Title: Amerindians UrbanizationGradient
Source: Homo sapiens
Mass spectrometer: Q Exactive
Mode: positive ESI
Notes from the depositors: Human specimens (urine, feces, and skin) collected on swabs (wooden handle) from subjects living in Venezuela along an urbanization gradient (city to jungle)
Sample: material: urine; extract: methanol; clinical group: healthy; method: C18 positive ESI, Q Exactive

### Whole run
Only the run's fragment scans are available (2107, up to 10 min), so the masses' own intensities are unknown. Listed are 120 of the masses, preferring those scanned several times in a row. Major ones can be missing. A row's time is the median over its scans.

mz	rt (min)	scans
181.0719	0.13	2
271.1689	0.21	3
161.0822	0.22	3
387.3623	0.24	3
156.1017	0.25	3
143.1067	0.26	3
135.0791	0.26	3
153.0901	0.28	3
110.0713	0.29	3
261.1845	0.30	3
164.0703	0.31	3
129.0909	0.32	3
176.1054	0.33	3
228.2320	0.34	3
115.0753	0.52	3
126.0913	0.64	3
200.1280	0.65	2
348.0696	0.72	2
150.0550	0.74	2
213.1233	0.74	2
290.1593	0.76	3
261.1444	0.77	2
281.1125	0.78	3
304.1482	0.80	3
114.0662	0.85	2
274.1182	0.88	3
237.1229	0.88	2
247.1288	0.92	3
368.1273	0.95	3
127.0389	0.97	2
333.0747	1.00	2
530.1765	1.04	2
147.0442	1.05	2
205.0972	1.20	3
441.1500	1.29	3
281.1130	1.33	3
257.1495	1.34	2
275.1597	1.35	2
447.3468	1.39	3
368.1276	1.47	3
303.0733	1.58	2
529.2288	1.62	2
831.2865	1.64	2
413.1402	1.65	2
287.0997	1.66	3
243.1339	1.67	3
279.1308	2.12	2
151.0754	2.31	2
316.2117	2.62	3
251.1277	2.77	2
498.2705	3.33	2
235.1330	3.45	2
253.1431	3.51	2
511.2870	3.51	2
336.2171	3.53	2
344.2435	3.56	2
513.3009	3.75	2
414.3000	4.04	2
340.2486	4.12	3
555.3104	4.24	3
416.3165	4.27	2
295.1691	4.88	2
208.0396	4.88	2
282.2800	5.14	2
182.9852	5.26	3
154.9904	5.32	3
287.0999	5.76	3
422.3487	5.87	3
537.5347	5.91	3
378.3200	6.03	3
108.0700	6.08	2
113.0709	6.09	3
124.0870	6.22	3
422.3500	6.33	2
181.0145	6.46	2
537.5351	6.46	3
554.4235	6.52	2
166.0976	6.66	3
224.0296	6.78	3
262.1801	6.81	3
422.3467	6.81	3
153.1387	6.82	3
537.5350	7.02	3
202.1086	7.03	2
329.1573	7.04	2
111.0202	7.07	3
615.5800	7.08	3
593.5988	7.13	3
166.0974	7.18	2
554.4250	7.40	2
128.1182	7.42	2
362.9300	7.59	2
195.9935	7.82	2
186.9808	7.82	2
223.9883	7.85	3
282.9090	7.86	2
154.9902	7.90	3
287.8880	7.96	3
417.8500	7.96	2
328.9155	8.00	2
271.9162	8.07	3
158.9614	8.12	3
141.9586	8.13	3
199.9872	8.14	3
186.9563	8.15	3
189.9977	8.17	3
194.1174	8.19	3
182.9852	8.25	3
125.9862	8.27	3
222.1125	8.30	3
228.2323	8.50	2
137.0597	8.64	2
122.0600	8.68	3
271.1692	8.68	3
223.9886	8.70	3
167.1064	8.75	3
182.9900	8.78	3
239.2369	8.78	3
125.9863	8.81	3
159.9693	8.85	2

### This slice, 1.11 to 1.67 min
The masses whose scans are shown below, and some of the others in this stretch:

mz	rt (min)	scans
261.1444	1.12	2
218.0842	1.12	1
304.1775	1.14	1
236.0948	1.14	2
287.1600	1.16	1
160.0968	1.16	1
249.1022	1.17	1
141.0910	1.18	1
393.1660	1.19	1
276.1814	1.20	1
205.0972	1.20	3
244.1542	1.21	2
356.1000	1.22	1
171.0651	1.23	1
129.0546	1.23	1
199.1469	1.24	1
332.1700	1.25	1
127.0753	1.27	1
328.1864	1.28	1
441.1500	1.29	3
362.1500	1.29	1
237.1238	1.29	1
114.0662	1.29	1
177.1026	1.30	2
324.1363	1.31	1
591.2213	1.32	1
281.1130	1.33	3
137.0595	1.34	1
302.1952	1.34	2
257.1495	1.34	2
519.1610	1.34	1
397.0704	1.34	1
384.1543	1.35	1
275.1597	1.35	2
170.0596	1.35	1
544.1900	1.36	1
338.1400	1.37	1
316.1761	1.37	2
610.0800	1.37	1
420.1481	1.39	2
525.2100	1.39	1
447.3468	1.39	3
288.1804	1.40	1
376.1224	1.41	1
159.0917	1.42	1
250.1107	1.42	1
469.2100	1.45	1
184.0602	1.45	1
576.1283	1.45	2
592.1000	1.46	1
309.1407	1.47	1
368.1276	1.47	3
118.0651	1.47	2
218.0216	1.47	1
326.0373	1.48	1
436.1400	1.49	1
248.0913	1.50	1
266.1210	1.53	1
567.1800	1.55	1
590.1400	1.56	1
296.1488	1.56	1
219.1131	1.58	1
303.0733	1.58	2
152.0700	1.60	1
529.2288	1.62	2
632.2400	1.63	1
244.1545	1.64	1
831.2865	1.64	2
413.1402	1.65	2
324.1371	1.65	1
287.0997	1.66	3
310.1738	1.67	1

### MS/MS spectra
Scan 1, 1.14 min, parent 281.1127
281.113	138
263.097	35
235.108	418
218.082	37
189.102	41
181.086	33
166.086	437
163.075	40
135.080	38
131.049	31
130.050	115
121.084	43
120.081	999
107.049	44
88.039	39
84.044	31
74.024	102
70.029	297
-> Tentatively beta-aspartyl-phenylalanine, NC(CC(=O)NC(Cc1ccccc1)C(=O)O)C(=O)O (C13H16N2O5, [M+H]+). Estimated probability 0.61.
Possible structures for C13H16N2O5 [M+H]+ (probability): beta-aspartyl-phenylalanine, NC(CC(=O)NC(Cc1ccccc1)C(=O)O)C(=O)O 61%; Asp-Phe, NC(CC(=O)O)C(=O)NC(Cc1ccccc1)C(=O)O 5%; other 34%
Annotated peaks: 281.113: C13H17N2O5+ precursor; 235.108: C12H15N2O3+ loss of CH2O2; 189.102: C11H13N2O+ loss of C2H4O4; 166.086: C9H12NO2+ loss of C4H5NO3; 163.075: C10H11O2+ loss of C3H6N2O3; 130.050: C5H8NO3+ loss of C8H9NO2; 120.081: C8H10N+ loss of C5H7NO5; 107.049: C7H7O+ loss of C6H10N2O4; 74.024: C2H4NO2+; 70.029: C3H4NO+

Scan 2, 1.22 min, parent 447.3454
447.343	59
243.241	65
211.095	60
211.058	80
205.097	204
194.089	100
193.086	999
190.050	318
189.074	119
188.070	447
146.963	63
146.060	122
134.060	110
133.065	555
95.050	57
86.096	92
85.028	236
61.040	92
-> Low-mass fragments fit 95.050 C6H7O+, 86.096 C5H12N+, 85.028 C4H5O2+.

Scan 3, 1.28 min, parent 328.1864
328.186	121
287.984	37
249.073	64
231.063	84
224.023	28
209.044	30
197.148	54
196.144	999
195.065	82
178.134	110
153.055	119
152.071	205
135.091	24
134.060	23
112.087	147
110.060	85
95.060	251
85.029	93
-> Likely formula C15H25N3O5 ([M+H]+, ion C15H26N3O5+). Estimated probability 0.79.
Annotated peaks: 328.186: C15H26N3O5+ precursor; 196.144: C10H18N3O+ loss of C5H8O4; 195.065: C10H11O4+ loss of C5H15N3O; 178.134: C10H16N3+ loss of C5H10O5; 153.055: C8H9O3+ loss of C7H17N3O2; 152.071: C8H10NO2+ loss of C7H16N2O3; 112.087: C5H10N3+; 110.060: C6H8NO+; 95.060: C5H7N2+; 85.029: C4H5O2+

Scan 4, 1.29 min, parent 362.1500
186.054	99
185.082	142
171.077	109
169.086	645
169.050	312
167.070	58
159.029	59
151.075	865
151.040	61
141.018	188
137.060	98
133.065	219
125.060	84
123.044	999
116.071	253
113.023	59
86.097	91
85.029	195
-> Ranked ion formulas (unconfirmed): C13H24N5O5S+, score 0.33; C12H30NO7P2+, score 0.27. Low-mass fragments fit 171.077 C7H11N2O3+, 116.071 C5H10NO2+, 113.023 C5H5O3+, 86.097 C5H12N+, 85.029 C4H5O2+.

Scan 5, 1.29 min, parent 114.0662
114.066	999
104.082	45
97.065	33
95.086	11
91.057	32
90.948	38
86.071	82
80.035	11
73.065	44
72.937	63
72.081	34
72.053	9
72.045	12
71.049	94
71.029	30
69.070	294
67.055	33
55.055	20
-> Ion formula probably C4H8N3O+. A better scan would help confirm this.

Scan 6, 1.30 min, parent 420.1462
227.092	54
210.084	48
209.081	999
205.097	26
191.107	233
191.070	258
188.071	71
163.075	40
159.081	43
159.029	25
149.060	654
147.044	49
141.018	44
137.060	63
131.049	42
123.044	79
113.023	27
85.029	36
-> Ranked ion formulas (unconfirmed): C24H22NO6+, score 0.12.

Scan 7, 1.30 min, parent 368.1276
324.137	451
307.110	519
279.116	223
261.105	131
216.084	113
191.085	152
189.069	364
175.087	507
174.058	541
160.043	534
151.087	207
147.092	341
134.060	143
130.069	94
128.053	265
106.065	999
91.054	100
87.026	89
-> [M+H]+ of C16H21N3O5S; a weak lead is CC1(C)SC(C(NC(=O)C(N)c2ccccc2)C(=O)O)NC1C(=O)O or something close to it. Estimated probability 0.60. Likely class: Carboxylic acids and derivatives.
Annotated peaks: 324.137: C15H22N3O3S+ loss of CO2; 307.110: C15H19N2O3S+ loss of CH3NO2; 279.116: C14H19N2O2S+ loss of C2H3NO3; 261.105: C14H17N2OS+ loss of C2H5NO4; 216.084: C13H14NS+ loss of C3H8N2O5; 175.087: C10H11N2O+ loss of C6H11NO4S; 174.058: C7H12NO2S+ loss of C9H10N2O3; 160.043: C6H10NO2S+; 151.087: C8H11N2O+; 147.092: C9H11N2+; 134.060: C8H8NO+; 130.069: C6H12NS+; 128.053: C6H10NS+; 106.065: C7H8N+; 91.054: C7H7+; 87.026: C4H7S+

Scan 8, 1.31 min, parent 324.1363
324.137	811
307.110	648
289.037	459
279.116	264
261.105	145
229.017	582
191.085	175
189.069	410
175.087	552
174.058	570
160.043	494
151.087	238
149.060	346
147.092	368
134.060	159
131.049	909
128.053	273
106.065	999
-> Tentatively CC1(C)SC(CNC(=O)C(N)c2ccccc2)NC1C(=O)O (C15H21N3O3S, [M+H]+). Estimated probability 0.68. Likely class: Carboxylic acids and derivatives.
Possible structures for C15H21N3O3S [M+H]+ (probability): CC1(C)SC(CNC(=O)C(N)c2ccccc2)NC1C(=O)O 68%; other 32%
Annotated peaks: 324.137: C15H22N3O3S+ precursor; 307.110: C15H19N2O3S+ loss of NH3; 279.116: C14H19N2O2S+ loss of CH3NO; 261.105: C14H17N2OS+ loss of CH5NO2; 191.085: C7H15N2O2S+ loss of C8H7NO; 189.069: C7H13N2O2S+ loss of C8H9NO; 175.087: C10H11N2O+ loss of C5H11NO2S; 174.058: C7H12NO2S+ loss of C8H10N2O; 160.043: C6H10NO2S+ loss of C9H12N2O; 151.087: C8H11N2O+ loss of C7H11NO2S; 149.060: C9H9O2+ loss of C6H13N3OS; 147.092: C9H11N2+ loss of C6H11NO3S; 134.060: C8H8NO+ loss of C7H14N2O2S; 131.049: C9H7O+ loss of C6H15N3O2S; 128.053: C6H10NS+ loss of C9H12N2O3; 106.065: C7H8N+

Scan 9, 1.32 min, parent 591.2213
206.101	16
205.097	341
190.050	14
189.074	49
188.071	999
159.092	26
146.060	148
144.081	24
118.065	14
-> Ion formula probably C28H35N2O12+. Estimated probability 0.54.
Annotated peaks: 205.097: C11H13N2O2+; 188.071: C11H10NO2+; 146.060: C9H8NO+

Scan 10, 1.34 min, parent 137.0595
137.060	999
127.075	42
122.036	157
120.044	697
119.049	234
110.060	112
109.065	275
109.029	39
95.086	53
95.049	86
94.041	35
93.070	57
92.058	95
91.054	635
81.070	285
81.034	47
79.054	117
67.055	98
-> Likely formula C8H8O2 ([M+H]+, ion C8H9O2+). Estimated probability 0.80.
Possible structures for C8H8O2 [M+H]+ (probability): 4-ethylcyclohexa-3,5-diene-1,2-dione, CCC1=CC(=O)C(=O)C=C1 5%; 3-ethylcyclohexa-3,5-diene-1,2-dione, CCC1=CC=CC(=O)C1=O 5%; 2,6-Dimethylbenzoquinone, CC1=CC(=O)C=C(C)C1=O 4%; other 86%
Annotated peaks: 137.060: C8H9O2+ precursor; 122.036: C7H6O2+•; 119.049: C8H7O+ loss of H2O; 109.065: C7H9O+ loss of CO; 109.029: C6H5O2+ loss of C2H4; 95.049: C6H7O+ loss of C2H2O; 93.070: C7H9+ loss of CO2; 91.054: C7H7+ loss of CH2O2; 81.070: C6H9+ loss of C2O2; 81.034: C5H5O+ loss of C3H4O; 79.054: C6H7+ loss of C2H2O2; 67.055: C5H7+ loss of C3H2O2

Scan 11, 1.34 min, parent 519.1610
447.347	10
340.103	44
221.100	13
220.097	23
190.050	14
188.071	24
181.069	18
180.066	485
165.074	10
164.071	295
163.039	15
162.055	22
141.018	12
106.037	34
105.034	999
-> Ranked ion formulas (unconfirmed): C24H27N2O11+, score 0.51. If C24H27N2O11+: peaks explained: 340.103 C15H18NO8+, 180.066 C9H10NO3+, 164.071 C9H10NO2+, 105.034 C7H5O+.

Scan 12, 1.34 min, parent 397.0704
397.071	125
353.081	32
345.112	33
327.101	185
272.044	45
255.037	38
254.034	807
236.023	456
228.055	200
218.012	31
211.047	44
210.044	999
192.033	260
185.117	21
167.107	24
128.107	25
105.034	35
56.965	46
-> Ranked ion formulas (unconfirmed): C16H17N2O8S+, score 0.67. If right, neutral C16H16N2O8S, [M+H]+. If C16H17N2O8S+: assigned ions: 254.034 C7H12NO7S+, 236.023 C7H10NO6S+, 210.044 C6H12NO5S+, 192.033 C6H10NO4S+.

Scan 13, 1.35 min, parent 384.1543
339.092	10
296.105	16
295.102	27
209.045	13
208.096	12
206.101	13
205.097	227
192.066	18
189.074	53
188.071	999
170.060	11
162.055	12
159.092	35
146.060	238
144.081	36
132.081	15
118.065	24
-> Ion formula probably C20H22N3O5+. Estimated probability 0.70. Likely class: Carboxylic acids and derivatives.
Annotated peaks: 205.097: C11H13N2O2+ loss of C9H9NO3; 188.071: C11H10NO2+ loss of C9H12N2O3; 146.060: C9H8NO+

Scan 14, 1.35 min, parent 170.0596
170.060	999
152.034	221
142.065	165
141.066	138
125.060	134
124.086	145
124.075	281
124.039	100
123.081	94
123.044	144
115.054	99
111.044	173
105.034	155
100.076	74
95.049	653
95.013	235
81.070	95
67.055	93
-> Ion formula probably C11H8NO+.

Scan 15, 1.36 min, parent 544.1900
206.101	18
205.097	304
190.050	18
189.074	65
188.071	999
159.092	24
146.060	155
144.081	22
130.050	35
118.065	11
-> Ranked ion formulas (unconfirmed): C30H30N3O5S+, score 0.09.

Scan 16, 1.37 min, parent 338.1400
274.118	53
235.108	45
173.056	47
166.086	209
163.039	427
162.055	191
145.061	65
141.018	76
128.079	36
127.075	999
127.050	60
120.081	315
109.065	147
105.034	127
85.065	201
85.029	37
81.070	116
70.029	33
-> Low-mass fragments fit 127.050 C5H7N2O2+, 120.081 C8H10N+, 85.065 C5H9O+, 81.070 C6H9+.

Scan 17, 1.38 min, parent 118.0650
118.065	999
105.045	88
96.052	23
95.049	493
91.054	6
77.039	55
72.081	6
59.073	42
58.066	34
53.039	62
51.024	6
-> Ion formula probably C8H8N+.

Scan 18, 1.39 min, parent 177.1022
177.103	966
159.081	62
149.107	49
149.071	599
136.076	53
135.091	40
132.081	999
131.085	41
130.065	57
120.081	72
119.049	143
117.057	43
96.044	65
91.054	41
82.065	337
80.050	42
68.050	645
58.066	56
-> Ion formula probably C10H13N2O+. Estimated probability 0.55.
Annotated peaks: 177.103: C10H13N2O+ precursor; 149.107: C9H13N2+ loss of CO; 149.071: C8H9N2O+ loss of C2H4; 136.076: C8H10NO+ loss of C2H3N; 135.091: C8H11N2+ loss of C2H2O; 132.081: C9H10N+ loss of CH3NO; 130.065: C9H8N+ loss of CH5NO; 120.081: C8H10N+ loss of C2H3NO; 119.049: C8H7O+ loss of C2H6N2; 96.044: C5H6NO+ loss of C5H7N; 91.054: C7H7+ loss of C3H6N2O; 82.065: C5H8N+ loss of C5H5NO; 80.050: C5H6N+ loss of C5H7NO; 68.050: C4H6N+ loss of C6H7NO; 58.066: C3H8N+ loss of C7H5NO

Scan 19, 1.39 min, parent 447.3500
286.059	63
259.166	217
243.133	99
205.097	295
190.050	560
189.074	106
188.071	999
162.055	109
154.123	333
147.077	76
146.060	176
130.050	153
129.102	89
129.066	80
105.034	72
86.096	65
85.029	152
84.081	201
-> Low-mass fragments fit 154.123 C9H16NO+, 147.077 C5H11N2O3+, 130.050 C5H8NO3+, 129.066 C5H9N2O2+, 86.096 C5H12N+, 85.029 C4H5O2+, 84.081 C5H10N+.

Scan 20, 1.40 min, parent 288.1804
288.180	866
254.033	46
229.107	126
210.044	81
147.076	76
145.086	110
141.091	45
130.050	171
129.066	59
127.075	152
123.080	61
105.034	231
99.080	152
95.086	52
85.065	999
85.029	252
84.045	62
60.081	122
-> Likely formula C14H25NO5 ([M+H]+, ion C14H26NO5+). Estimated probability 0.88.
Possible structures for C14H25NO5 [M+H]+ (probability): C[N+](C)(C)CC(CC(=O)[O-])OC(=O)CC1CCCCO1 (in silico) 9%; other 91%
Annotated peaks: 288.180: C14H26NO5+ precursor; 229.107: C11H17O5+ loss of C3H9N; 145.086: C7H13O3+ loss of C7H13NO2; 141.091: C8H13O2+ loss of C6H13NO3; 130.050: C5H8NO3+ loss of C9H18O2; 127.075: C7H11O2+ loss of C7H15NO3; 123.080: C8H11O+ loss of C6H15NO4; 105.034: C7H5O+; 99.080: C6H11O+ loss of C8H15NO4; 95.086: C7H11+ loss of C7H15NO5; 85.065: C5H9O+; 85.029: C4H5O2+; 84.045: C4H6NO+; 60.081: C3H10N+

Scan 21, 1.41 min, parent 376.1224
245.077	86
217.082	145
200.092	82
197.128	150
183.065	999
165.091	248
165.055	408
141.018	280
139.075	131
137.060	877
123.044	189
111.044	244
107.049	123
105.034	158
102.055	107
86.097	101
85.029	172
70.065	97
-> Likely formula C15H18O10 ([M+NH4]+, ion C15H22NO10+). A better scan would help confirm this. Estimated probability 0.92.
Annotated peaks: 200.092: C9H14NO4+ loss of C6H8O6; 183.065: C9H11O4+ loss of C6H11NO6; 165.091: C10H13O2+; 165.055: C9H9O3+; 141.018: C6H5O4+; 139.075: C8H11O2+; 137.060: C8H9O2+; 123.044: C7H7O2+; 111.044: C6H7O2+; 107.049: C7H7O+; 105.034: C7H5O+; 85.029: C4H5O2+

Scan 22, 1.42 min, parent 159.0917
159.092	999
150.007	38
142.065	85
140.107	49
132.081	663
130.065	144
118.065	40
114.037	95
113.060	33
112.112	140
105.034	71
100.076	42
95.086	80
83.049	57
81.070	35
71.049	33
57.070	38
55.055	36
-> Ion formula probably C10H11N2+. Estimated probability 0.89.
Annotated peaks: 159.092: C10H11N2+ precursor; 142.065: C10H8N+ loss of NH3; 132.081: C9H10N+ loss of HCN; 130.065: C9H8N+ loss of CH3N; 118.065: C8H8N+ loss of C2H3N; 81.070: C6H9+ loss of C4H2N2; 55.055: C4H7+ loss of C6H4N2

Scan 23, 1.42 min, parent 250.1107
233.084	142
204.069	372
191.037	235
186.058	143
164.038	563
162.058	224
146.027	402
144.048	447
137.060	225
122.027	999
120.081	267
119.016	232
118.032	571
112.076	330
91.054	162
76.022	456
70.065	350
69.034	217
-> Likely formula C10H19NO4S ([M+H]+, ion C10H20NO4S+). Estimated probability 0.90. Likely class: Carboxylic acids and derivatives. A better scan would help confirm this.
Possible structures for C10H19NO4S [M+H]+ (probability): N-acetylfelinine*, CC(=O)NC(CSC(C)(C)CCO)C(=O)O 23%; other 77%
Annotated peaks: 233.084: C10H17O4S+ loss of NH3; 204.069: C8H14NO3S+ loss of C2H6O; 191.037: C7H11O4S+ loss of C3H9N; 186.058: C8H12NO2S+; 164.038: C5H10NO3S+ loss of C5H10O; 162.058: C6H12NO2S+ loss of C4H8O2; 146.027: C5H8NO2S+ loss of C5H12O2; 144.048: C6H10NOS+ loss of C4H10O3; 137.060: C8H9O2+; 122.027: C3H8NO2S+ loss of C7H12O2; 120.081: C8H10N+; 119.016: C4H7O2S+ loss of C6H13NO2; 118.032: C4H8NOS+ loss of C6H12O3; 112.076: C6H10NO+ loss of C4H10O3S; 91.054: C7H7+; 76.022: C2H6NS+ loss of C8H14O4; 70.065: C4H8N+ loss of C6H12O4S; 69.034: C4H5O+ loss of C6H15NO3S

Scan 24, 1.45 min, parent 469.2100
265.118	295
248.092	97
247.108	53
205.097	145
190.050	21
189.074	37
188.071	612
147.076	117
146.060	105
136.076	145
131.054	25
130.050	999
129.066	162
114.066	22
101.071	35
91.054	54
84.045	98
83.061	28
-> Ion formula probably C24H29N4O6+. Estimated probability 0.76. Likely class: Carboxylic acids and derivatives.
Annotated peaks: 265.118: C13H17N2O4+; 248.092: C13H14NO4+; 247.108: C13H15N2O3+; 205.097: C11H13N2O2+; 188.071: C11H10NO2+; 147.076: C5H11N2O3+; 146.060: C9H8NO+; 136.076: C8H10NO+; 130.050: C5H8NO3+; 129.066: C5H9N2O2+; 91.054: C7H7+; 84.045: C4H6NO+

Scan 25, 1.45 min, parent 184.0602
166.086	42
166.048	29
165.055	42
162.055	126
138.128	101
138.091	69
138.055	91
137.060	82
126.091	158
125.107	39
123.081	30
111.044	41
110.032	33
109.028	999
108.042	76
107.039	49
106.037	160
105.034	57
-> The ion is C8H10NO4+. Estimated probability 1.00. Likely class: Carboxylic acids and derivatives.
Annotated peaks: 138.055: C7H8NO2+ loss of CH2O2; 111.044: C6H7O2+ loss of C2H3NO2; 109.028: C6H5O2+ loss of C2H5NO2; 105.034: C7H5O+ loss of CH5NO3

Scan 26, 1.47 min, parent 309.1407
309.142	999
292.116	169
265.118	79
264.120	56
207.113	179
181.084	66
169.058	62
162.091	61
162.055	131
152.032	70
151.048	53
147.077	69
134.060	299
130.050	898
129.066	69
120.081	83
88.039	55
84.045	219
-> Ion formula probably C13H22N2NaO5+. Estimated probability 0.61.
Annotated peaks: 309.142: C13H22N2NaO5+ precursor; 292.116: C13H19NNaO5+ loss of NH3; 264.120: C12H19NNaO4+ loss of CH3NO; 207.113: C11H15N2O2+; 181.084: C8H14NaO3+ loss of C5H8N2O2; 169.058: C5H10N2NaO3+ loss of C8H12O2; 162.091: C10H12NO+; 162.055: C9H8NO2+; 152.032: C5H7NNaO3+ loss of C8H15NO2; 151.048: C5H8N2NaO2+ loss of C8H14O3; 147.077: C5H11N2O3+ loss of C8H11NaO2; 134.060: C8H8NO+; 130.050: C5H8NO3+ loss of C8H14NNaO2; 129.066: C5H9N2O2+ loss of C8H13NaO3; 120.081: C8H10N+ loss of C5H12NNaO5; 88.039: C3H6NO2+; 84.045: C4H6NO+

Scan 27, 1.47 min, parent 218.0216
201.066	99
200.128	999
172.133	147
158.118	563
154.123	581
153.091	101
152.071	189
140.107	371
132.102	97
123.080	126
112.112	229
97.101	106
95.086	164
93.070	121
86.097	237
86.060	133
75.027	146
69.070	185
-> Low-mass fragments fit 86.060 C4H8NO+, 69.070 C5H9+.

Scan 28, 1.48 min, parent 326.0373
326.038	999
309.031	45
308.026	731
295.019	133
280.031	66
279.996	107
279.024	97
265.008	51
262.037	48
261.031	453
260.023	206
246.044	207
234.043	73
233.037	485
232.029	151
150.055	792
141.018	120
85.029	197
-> [M+H]+ of C11H11N5O3S2, probably Urothion, CSc1c(C(O)CO)sc2nc3nc(N)[nH]c(=O)c3nc12. Estimated probability 0.77.
Possible structures for C11H11N5O3S2 [M+H]+ (probability): Urothion, CSc1c(C(O)CO)sc2nc3nc(N)[nH]c(=O)c3nc12 77%; other 23%
Annotated peaks: 326.038: C11H12N5O3S2+ precursor; 308.026: C11H10N5O2S2+ loss of H2O; 295.019: C10H9N5O2S2+•; 280.031: C10H10N5OS2+ loss of CH2O2; 279.996: C9H6N5O2S2+ loss of C2H6O; 279.024: C10H9N5OS2+•; 261.031: C10H7N5O2S+•; 260.023: C10H6N5O2S+; 246.044: C10H8N5OS+ loss of CH4O2S; 234.043: C9H8N5OS+ loss of C2H4O2S; 233.037: C9H7N5OS+•; 232.029: C9H6N5OS+ loss of C2H6O2S; 150.055: C8H8NO2+ loss of C3H4N4OS2; 85.029: C4H5O2+

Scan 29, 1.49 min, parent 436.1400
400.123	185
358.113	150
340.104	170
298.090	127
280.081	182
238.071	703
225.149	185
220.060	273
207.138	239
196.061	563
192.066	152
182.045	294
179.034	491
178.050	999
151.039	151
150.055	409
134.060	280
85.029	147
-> Low-mass fragments fit 85.029 C4H5O2+.

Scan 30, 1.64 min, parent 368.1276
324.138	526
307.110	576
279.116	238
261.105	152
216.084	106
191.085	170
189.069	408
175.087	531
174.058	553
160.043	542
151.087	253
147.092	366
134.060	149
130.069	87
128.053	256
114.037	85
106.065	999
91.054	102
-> [M+H]+ of C16H21N3O5S; a weak lead is CC1(C)SC(C(NC(=O)C(N)c2ccccc2)C(=O)O)NC1C(=O)O or something close to it. Estimated probability 0.60. Likely class: Carboxylic acids and derivatives.
Annotated peaks: 324.138: C15H22N3O3S+ loss of CO2; 307.110: C15H19N2O3S+ loss of CH3NO2; 279.116: C14H19N2O2S+ loss of C2H3NO3; 261.105: C14H17N2OS+ loss of C2H5NO4; 216.084: C13H14NS+ loss of C3H8N2O5; 175.087: C10H11N2O+ loss of C6H11NO4S; 174.058: C7H12NO2S+ loss of C9H10N2O3; 160.043: C6H10NO2S+; 151.087: C8H11N2O+; 147.092: C9H11N2+; 134.060: C8H8NO+; 130.069: C6H12NS+; 128.053: C6H10NS+; 114.037: C5H8NS+; 106.065: C7H8N+; 91.054: C7H7+

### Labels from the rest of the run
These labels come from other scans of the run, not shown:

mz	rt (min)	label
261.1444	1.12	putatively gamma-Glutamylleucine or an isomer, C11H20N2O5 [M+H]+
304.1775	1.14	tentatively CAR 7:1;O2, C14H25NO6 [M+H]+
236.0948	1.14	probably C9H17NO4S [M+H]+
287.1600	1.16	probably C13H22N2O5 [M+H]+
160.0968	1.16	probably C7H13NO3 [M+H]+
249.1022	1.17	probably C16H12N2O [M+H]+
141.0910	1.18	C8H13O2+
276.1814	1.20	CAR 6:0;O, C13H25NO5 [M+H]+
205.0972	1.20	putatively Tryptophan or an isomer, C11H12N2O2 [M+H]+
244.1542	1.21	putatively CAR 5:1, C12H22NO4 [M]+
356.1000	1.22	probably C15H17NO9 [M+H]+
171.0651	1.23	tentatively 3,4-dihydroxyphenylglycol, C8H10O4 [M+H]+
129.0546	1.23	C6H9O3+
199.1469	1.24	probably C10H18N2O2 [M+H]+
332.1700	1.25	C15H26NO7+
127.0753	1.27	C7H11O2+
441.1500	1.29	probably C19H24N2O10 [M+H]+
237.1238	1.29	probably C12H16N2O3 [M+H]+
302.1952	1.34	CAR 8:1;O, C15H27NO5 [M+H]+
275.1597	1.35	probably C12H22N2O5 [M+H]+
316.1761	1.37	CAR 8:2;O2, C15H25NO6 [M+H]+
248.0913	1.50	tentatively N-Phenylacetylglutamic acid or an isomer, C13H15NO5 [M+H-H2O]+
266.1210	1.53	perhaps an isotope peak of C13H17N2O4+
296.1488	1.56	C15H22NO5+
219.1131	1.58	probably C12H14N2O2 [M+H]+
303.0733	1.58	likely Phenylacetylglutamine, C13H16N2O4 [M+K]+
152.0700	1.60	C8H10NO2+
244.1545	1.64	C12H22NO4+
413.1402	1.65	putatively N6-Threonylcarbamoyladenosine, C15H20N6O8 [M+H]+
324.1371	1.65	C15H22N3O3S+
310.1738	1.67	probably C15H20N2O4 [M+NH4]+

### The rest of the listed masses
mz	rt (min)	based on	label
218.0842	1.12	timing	probably [M+H-H2O]+ of the molecule that gives 236.0948 (C9H17NO4S)
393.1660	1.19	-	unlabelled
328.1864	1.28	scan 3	probably C15H25N3O5 [M+H]+
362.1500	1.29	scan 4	unlabelled
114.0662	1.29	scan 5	tentatively C4H8N3O+
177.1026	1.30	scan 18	tentatively C10H13N2O+
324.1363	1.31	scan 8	tentatively CC1(C)SC(CNC(=O)C(N)c2ccccc2)NC1C(=O)O, C15H21N3O3S [M+H]+
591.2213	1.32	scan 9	tentatively C28H35N2O12+
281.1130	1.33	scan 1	tentatively beta-aspartyl-phenylalanine, C13H16N2O5 [M+H]+
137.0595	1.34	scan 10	probably C8H8O2 [M+H]+
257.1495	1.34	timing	probably [M+H-H2O]+ of the molecule that gives 275.1597 (C12H22N2O5)
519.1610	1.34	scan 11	unlabelled
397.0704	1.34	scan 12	unlabelled
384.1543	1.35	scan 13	tentatively C20H22N3O5+
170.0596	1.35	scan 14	tentatively C11H8NO+
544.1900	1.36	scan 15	unlabelled
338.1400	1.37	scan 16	unlabelled
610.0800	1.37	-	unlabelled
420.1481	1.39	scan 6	unlabelled
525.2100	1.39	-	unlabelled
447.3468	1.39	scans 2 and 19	unlabelled
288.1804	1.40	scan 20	probably C14H25NO5 [M+H]+
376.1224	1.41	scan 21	probably C15H18O10 [M+NH4]+
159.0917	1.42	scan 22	tentatively C10H11N2+
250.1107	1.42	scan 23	probably C10H19NO4S [M+H]+
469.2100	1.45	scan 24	tentatively C24H29N4O6+
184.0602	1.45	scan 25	C8H10NO4+
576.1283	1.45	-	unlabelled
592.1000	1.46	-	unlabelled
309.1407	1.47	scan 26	tentatively C13H22N2NaO5+
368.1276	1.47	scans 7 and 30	tentatively CC1(C)SC(C(NC(=O)C(N)c2ccccc2)C(=O)O)NC1C(=O)O or an isomer, C16H21N3O5S [M+H]+
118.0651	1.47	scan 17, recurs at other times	tentatively C8H8N+ (perhaps background, or a peak's tail)
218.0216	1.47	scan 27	unlabelled
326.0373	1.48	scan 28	likely Urothion, C11H11N5O3S2 [M+H]+
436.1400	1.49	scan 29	unlabelled
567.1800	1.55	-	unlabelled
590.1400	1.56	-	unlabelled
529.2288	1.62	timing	probably [2M+H]+ of the molecule that gives 303.0733 (likely Phenylacetylglutamine)
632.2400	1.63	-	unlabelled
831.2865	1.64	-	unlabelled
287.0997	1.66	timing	probably [M+Na]+ of the molecule that gives 303.0733 (likely Phenylacetylglutamine)

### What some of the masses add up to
- At 1.14 min, 2 masses probably come from one molecule, C9H17NO4S: 236.0948 [M+H]+ and 218.0842 [M+H-H2O]+.
- At 1.35 min, 2 masses probably come from one molecule, C12H22N2O5: 275.1597 [M+H]+ and 257.1495 [M+H-H2O]+.
- At 1.58 min, 3 masses probably come from one molecule, likely Phenylacetylglutamine (C13H16N2O4): 303.0733 [M+K]+, 287.0997 [M+Na]+ and 529.2288 [2M+H]+.